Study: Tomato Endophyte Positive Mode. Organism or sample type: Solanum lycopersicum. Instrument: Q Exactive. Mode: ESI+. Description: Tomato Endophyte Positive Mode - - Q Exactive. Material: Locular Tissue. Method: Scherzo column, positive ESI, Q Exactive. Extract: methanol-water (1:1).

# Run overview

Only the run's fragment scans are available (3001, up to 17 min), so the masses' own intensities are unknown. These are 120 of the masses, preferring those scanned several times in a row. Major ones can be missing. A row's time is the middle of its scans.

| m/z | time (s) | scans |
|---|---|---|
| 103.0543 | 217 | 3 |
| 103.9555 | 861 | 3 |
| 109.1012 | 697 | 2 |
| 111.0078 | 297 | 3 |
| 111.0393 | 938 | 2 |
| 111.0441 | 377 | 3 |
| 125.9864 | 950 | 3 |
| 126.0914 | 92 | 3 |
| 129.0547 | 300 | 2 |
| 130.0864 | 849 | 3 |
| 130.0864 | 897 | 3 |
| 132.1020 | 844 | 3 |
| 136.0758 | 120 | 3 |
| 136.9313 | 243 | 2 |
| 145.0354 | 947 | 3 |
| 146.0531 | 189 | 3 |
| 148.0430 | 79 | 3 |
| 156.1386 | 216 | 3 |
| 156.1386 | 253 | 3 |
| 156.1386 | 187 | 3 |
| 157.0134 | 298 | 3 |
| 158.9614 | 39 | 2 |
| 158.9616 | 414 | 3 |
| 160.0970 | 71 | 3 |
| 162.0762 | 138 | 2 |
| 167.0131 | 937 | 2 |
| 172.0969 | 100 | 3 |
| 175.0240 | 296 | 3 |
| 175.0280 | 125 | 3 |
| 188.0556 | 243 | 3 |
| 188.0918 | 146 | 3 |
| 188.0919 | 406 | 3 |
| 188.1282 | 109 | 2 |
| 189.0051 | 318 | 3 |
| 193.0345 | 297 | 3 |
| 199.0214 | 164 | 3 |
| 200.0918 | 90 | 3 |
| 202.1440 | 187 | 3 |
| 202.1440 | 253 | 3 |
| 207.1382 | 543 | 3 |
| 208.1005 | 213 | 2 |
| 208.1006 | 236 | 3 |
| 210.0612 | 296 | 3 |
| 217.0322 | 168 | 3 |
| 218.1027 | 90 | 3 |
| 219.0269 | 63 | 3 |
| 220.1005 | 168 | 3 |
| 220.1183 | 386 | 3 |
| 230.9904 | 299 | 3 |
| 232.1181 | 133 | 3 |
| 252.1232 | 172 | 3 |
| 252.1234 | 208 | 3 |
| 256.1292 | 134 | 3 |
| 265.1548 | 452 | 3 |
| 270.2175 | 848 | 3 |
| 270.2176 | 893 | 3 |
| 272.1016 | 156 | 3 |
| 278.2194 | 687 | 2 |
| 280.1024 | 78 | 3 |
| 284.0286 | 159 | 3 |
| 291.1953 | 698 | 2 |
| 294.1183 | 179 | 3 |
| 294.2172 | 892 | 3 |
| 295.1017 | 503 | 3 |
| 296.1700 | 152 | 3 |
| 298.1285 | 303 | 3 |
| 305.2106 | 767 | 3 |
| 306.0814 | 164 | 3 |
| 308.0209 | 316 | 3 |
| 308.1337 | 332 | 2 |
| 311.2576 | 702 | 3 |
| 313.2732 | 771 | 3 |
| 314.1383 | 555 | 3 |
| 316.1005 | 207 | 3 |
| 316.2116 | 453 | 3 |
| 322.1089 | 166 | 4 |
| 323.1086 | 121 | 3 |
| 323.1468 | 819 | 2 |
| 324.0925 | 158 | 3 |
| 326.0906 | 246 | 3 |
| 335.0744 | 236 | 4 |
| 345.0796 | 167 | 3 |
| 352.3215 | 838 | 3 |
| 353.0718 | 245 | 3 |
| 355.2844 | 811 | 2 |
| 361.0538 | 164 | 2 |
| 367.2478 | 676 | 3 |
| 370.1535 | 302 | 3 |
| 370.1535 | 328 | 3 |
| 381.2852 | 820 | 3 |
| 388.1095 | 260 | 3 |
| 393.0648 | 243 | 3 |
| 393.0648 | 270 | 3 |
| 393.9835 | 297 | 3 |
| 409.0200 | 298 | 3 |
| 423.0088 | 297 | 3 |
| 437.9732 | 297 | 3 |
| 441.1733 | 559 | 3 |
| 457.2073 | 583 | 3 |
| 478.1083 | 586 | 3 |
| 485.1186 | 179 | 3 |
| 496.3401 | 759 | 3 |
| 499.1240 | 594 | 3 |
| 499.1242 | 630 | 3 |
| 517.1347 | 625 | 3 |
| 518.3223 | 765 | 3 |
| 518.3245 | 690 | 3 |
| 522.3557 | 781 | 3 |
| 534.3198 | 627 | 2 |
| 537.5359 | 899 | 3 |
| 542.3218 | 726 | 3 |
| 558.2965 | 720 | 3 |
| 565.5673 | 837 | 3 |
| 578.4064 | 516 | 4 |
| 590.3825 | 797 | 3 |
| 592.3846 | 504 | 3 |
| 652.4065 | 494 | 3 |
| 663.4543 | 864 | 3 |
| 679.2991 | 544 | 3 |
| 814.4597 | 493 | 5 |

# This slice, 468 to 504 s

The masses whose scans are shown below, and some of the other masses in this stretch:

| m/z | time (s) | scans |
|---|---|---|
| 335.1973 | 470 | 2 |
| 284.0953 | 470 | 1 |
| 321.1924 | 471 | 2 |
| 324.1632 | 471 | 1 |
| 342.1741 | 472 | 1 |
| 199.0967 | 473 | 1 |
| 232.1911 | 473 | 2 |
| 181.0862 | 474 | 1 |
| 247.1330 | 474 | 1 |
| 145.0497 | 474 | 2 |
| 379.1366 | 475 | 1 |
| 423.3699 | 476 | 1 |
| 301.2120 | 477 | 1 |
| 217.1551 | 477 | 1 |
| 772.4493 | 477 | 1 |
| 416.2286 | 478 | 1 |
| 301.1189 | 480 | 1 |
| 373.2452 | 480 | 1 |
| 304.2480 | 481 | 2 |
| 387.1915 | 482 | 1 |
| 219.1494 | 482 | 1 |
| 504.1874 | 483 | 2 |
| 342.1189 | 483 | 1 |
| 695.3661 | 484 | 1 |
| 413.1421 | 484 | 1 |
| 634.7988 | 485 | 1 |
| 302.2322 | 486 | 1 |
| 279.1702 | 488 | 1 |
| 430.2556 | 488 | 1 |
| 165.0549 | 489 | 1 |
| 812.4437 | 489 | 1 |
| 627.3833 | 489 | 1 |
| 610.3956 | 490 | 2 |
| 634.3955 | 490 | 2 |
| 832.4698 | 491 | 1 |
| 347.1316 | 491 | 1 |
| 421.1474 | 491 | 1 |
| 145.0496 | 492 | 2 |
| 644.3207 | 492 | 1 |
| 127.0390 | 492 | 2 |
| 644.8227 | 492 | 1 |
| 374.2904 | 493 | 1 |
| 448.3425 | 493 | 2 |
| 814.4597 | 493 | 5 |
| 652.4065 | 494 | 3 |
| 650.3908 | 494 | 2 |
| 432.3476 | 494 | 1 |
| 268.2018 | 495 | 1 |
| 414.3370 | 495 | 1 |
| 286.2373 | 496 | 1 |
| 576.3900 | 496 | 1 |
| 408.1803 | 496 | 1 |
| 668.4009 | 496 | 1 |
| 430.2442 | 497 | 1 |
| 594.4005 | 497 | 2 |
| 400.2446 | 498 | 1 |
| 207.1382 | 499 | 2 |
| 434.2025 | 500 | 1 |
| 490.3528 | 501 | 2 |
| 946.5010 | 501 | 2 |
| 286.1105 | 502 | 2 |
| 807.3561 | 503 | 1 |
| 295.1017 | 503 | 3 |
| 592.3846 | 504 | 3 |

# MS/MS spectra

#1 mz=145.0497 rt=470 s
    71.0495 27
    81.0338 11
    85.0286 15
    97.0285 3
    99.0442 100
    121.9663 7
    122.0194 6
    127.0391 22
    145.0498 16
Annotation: Composition C6H9O4+; not identified further. Possibly formed in the source.

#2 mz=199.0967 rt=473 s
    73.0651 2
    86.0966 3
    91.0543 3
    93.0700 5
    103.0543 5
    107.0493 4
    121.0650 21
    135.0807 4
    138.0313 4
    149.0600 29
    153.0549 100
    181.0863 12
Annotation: C10H15O4+; most likely C10H14O4 as [M+H]+. No structure assigned. Class: Phenols.

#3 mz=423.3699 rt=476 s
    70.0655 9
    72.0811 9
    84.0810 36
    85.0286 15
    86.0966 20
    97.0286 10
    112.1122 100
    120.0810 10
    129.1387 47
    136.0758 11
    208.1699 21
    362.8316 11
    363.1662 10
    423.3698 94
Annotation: Tentative composition C24H47N4O2+.
Possible structures for C24H46N4O2 [M+H]+ (probability):
- CCCCCC=CC=CC(=O)NCCCNCCCCNCCCNC(=O)CCC (in silico), p=10%
- something else, p=90%

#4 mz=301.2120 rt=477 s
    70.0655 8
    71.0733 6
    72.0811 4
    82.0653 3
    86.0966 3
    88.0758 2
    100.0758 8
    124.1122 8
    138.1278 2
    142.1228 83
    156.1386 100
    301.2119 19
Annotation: C15H29N2O4+; most likely C15H28N2O4 as [M+H]+. No structure assigned. Class: Carboxylic acids and derivatives.

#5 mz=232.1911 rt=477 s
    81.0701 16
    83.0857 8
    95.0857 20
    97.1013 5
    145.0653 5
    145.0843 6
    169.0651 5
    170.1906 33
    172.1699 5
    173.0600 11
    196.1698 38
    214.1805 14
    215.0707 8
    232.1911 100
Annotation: Composition C12H26NO3+; not identified further.

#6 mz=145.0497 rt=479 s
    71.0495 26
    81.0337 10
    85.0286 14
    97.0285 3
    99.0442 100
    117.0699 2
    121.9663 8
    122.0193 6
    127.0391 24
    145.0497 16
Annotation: Composition C6H9O4+; not identified further. Possibly formed in the source.

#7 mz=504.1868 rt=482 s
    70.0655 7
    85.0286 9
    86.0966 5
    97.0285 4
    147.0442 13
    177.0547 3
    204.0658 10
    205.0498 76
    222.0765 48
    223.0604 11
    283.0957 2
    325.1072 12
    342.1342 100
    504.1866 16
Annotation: Composition C25H30NO10+; not identified further.

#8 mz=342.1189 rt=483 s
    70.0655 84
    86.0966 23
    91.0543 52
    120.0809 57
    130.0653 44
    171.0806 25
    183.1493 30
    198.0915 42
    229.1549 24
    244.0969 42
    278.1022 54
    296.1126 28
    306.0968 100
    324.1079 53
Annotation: C15H20NO8+; most likely C15H19NO8 as [M+H]+. No structure assigned. Class: Carboxylic acids and derivatives.
Possible structures for C15H19NO8 [M+H]+ (probability):
- O=C(O)C(Cc1ccccc1)NCC(=O)C(O)C(O)C(O)C(=O)O, p=13%
- O=C(O)C(Cc1ccccc1)NC(=O)C1OC(O)C(O)C(O)C1O (in silico), p=11%
- something else, p=76%

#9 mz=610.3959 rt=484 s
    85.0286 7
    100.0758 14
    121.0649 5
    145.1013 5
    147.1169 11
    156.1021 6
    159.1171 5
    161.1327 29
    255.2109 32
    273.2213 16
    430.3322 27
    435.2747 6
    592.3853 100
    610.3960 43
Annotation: C33H56NO9+; most likely C33H55NO9 as [M+H]+. No structure assigned. Class: Steroids and steroid derivatives.
Possible structures for C33H55NO9 [M+H]+ (probability):
- CC1C2C(CC3C4CCC5CC(OC6OC(CO)C(O)C(O)C6O)CCC5(C)C4CCC32C)OC12NCC(CO)CC2O (in silico), p=14%
- something else, p=86%

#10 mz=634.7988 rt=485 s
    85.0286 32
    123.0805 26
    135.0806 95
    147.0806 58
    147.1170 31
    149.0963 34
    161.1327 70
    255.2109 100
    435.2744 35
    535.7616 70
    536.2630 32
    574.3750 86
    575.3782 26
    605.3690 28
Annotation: Small ions: 161.1327 C12H17+, 149.0963 C10H13O+, 147.1170 C11H15+, 135.0806 C9H11O+, 85.0286 C4H5O2+. No formula scored well. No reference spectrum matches.

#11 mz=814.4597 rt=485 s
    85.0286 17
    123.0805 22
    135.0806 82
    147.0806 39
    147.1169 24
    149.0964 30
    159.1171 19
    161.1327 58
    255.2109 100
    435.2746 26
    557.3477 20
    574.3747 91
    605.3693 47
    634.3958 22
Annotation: Mass differences fit C6H12O6 to 634.3958. Tentative composition C41H68NO15+. This scan alone may not settle the call.

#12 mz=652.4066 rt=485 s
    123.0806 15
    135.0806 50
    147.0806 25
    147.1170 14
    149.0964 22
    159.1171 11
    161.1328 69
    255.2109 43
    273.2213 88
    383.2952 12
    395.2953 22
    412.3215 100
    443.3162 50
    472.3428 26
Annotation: Mass differences fit C6H12O6 to 472.3428. Tentative composition C35H58NO10+. This scan alone may not settle the call.

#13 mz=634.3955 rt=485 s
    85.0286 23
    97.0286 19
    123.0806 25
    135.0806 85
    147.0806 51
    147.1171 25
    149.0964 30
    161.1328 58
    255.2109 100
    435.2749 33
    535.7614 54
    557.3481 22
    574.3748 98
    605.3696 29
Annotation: Mass differences fit C2H4O2 to 574.3748. Tentative composition C35H56NO9+.

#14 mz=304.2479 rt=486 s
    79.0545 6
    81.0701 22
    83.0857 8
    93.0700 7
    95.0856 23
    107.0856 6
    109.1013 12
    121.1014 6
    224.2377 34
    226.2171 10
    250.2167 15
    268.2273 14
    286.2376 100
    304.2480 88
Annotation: C16H34NO4+; most likely C16H33NO4 as [M+H]+. No structure assigned.

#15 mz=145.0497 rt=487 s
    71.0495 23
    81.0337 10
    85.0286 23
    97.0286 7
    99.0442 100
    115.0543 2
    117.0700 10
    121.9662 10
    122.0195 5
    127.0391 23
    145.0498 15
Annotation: Composition C6H9O4+; not identified further. Possibly formed in the source.

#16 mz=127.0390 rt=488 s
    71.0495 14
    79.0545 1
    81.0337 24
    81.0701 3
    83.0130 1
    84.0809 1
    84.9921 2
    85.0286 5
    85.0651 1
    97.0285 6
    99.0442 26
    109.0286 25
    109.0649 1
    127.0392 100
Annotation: Composition C6H7O3+; not identified further. Possibly formed in the source.

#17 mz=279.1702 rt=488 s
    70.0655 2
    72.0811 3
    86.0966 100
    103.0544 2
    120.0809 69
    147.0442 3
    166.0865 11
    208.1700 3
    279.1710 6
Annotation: Level 3: C15H22N2O3 | [M+H]+ | H-Leu-Phe-OH or isomer | CC(C)CC(N)C(=O)NC(Cc1ccccc1)C(=O)O. Belongs to Organic acids and derivatives / Carboxylic acids and derivatives.

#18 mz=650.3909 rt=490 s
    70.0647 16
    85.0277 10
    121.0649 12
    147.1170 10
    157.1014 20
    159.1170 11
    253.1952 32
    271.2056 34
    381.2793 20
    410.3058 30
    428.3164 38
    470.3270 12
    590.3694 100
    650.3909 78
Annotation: C35H56NO10+; most likely C35H55NO10 as [M+H]+. No structure assigned. Class: Steroids and steroid derivatives.

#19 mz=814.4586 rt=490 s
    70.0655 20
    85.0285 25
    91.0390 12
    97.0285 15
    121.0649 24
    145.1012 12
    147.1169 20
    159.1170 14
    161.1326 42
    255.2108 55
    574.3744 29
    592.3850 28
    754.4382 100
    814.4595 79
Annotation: Mass differences fit C2H4O2 to 754.4382. C41H68NO15+; most likely C41H67NO15 as [M+H]+. No structure assigned. Class: Steroids and steroid derivatives.

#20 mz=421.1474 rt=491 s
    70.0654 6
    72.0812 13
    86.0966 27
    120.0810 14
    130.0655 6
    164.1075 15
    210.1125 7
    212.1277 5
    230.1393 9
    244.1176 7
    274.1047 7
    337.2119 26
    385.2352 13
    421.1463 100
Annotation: Small ions: 164.1075 C10H14NO+, 130.0655 C9H8N+, 120.0810 C8H10N+, 86.0966 C5H12N+, 72.0812 C4H10N+. No formula scored well. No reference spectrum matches.

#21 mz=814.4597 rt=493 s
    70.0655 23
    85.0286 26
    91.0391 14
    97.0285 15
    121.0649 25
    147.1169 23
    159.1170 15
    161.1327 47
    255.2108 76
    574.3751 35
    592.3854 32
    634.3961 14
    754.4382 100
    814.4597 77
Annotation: Mass differences fit C2H4O2 to 754.4382, C6H12O6 to 634.3961. C41H68NO15+; most likely C41H67NO15 as [M+H]+. No structure assigned. Class: Steroids and steroid derivatives.

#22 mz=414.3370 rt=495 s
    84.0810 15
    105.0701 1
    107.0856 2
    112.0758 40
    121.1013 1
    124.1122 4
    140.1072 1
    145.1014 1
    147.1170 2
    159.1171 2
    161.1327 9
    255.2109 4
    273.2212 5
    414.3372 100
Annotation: Composition C27H44NO2+; not identified further.

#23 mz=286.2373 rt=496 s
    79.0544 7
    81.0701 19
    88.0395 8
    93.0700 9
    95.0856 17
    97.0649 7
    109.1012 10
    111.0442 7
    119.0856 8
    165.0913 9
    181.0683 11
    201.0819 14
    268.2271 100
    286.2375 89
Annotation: Composition C16H32NO3+; not identified further.

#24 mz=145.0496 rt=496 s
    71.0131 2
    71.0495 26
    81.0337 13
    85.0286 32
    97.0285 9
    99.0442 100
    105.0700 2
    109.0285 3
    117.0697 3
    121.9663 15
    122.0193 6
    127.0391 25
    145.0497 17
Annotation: Composition C6H9O4+; not identified further.

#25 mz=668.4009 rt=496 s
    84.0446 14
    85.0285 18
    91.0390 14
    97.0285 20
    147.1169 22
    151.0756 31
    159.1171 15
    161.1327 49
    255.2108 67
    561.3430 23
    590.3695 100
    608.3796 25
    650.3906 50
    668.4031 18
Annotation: Composition C35H58NO11+; not identified further. Class: Steroids and steroid derivatives.

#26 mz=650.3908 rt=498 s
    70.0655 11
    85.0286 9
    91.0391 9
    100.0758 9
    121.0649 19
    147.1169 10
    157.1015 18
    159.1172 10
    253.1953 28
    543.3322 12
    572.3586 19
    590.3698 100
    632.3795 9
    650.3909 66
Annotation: Mass differences fit C2H4O2 to 590.3698. C35H56NO10+; most likely C35H55NO10 as [M+H]+. No structure assigned.

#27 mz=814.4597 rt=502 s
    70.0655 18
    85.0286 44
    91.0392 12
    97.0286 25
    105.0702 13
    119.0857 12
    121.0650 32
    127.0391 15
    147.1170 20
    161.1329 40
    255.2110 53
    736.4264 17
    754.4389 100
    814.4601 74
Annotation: Mass differences fit C2H4O2 to 754.4389. C41H68NO15+; most likely C41H67NO15 as [M+H]+. No structure assigned. Class: Steroids and steroid derivatives.

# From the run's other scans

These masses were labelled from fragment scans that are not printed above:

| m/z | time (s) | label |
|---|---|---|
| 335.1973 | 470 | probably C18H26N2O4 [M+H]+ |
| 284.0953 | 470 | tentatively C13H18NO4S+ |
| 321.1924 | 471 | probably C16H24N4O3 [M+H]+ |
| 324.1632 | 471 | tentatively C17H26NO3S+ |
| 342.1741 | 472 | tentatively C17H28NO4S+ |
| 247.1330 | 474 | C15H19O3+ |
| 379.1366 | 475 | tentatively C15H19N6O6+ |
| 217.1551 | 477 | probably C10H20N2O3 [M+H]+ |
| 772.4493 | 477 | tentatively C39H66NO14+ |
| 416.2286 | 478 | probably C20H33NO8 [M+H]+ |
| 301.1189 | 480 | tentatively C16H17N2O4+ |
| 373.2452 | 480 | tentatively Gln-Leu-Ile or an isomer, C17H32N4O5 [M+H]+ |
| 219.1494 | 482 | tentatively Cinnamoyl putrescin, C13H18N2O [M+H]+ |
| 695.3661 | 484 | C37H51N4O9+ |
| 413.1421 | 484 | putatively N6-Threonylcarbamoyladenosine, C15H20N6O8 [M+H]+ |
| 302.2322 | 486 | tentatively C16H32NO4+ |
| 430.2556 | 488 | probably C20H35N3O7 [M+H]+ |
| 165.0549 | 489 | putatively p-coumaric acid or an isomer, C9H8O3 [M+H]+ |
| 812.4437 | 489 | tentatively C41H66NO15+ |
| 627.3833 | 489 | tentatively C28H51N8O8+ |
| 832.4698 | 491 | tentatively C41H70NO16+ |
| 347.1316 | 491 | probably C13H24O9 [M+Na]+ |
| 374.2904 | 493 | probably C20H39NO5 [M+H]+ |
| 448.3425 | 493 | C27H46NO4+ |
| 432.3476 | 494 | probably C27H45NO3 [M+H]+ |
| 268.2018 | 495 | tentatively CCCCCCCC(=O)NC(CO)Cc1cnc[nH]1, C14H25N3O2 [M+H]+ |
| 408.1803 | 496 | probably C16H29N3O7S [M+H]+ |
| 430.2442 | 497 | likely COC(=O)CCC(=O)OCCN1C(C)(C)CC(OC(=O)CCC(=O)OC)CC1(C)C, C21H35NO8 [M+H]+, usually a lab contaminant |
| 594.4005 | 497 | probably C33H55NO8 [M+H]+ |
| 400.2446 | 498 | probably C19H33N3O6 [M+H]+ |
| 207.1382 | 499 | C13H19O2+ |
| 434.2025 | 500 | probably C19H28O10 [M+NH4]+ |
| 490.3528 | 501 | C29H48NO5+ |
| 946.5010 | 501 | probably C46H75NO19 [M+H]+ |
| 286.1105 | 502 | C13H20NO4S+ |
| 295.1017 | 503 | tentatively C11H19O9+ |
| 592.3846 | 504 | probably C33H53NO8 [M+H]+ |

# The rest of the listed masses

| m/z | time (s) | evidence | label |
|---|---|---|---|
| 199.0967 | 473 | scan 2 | probably C10H14O4 [M+H]+ |
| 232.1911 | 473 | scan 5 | C12H26NO3+ |
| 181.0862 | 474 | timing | probably [M+H-H2O]+ of the molecule that gives 199.0967 (C10H14O4) |
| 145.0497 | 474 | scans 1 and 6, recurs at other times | C6H9O4+ (perhaps background, or a peak's tail) |
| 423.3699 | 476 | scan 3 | tentatively C24H47N4O2+ |
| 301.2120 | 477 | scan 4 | probably C15H28N2O4 [M+H]+ |
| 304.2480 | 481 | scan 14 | probably C16H33NO4 [M+H]+ |
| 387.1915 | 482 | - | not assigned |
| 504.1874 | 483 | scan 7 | C25H30NO10+ |
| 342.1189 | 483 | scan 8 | probably C15H19NO8 [M+H]+ |
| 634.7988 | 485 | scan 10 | not assigned |
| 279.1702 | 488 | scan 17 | tentatively H-Leu-Phe-OH or an isomer, C15H22N2O3 [M+H]+ |
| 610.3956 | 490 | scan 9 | probably C33H55NO9 [M+H]+ |
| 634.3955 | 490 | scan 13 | tentatively C35H56NO9+ |
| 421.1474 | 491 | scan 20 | not assigned |
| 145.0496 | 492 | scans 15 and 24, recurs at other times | C6H9O4+ (perhaps background, or a peak's tail) |
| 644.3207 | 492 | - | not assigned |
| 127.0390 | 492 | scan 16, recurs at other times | C6H7O3+ (perhaps background, or a peak's tail) |
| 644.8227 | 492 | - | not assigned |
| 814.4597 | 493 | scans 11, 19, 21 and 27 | probably C41H67NO15 [M+H]+ |
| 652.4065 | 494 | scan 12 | tentatively C35H58NO10+ |
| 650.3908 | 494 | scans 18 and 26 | probably C35H55NO10 [M+H]+ |
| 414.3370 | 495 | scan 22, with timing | probably [M+H-H2O]+ of the molecule that gives 432.3476 (C27H45NO3) |
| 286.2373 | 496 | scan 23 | C16H32NO3+ |
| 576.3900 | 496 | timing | probably [M+H-H2O]+ of the molecule that gives 594.4005 (C33H55NO8) |
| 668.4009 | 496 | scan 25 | C35H58NO11+ |
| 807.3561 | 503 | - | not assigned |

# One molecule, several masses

- At 473 s, 2 masses probably come from one molecule, C10H14O4: 199.0967 [M+H]+ and 181.0862 [M+H-H2O]+.
- At 494 s, 2 masses probably come from one molecule, C27H45NO3: 432.3476 [M+H]+ and 414.3370 [M+H-H2O]+.
- At 497 s, 2 masses probably come from one molecule, C33H55NO8: 594.4005 [M+H]+ and 576.3900 [M+H-H2O]+.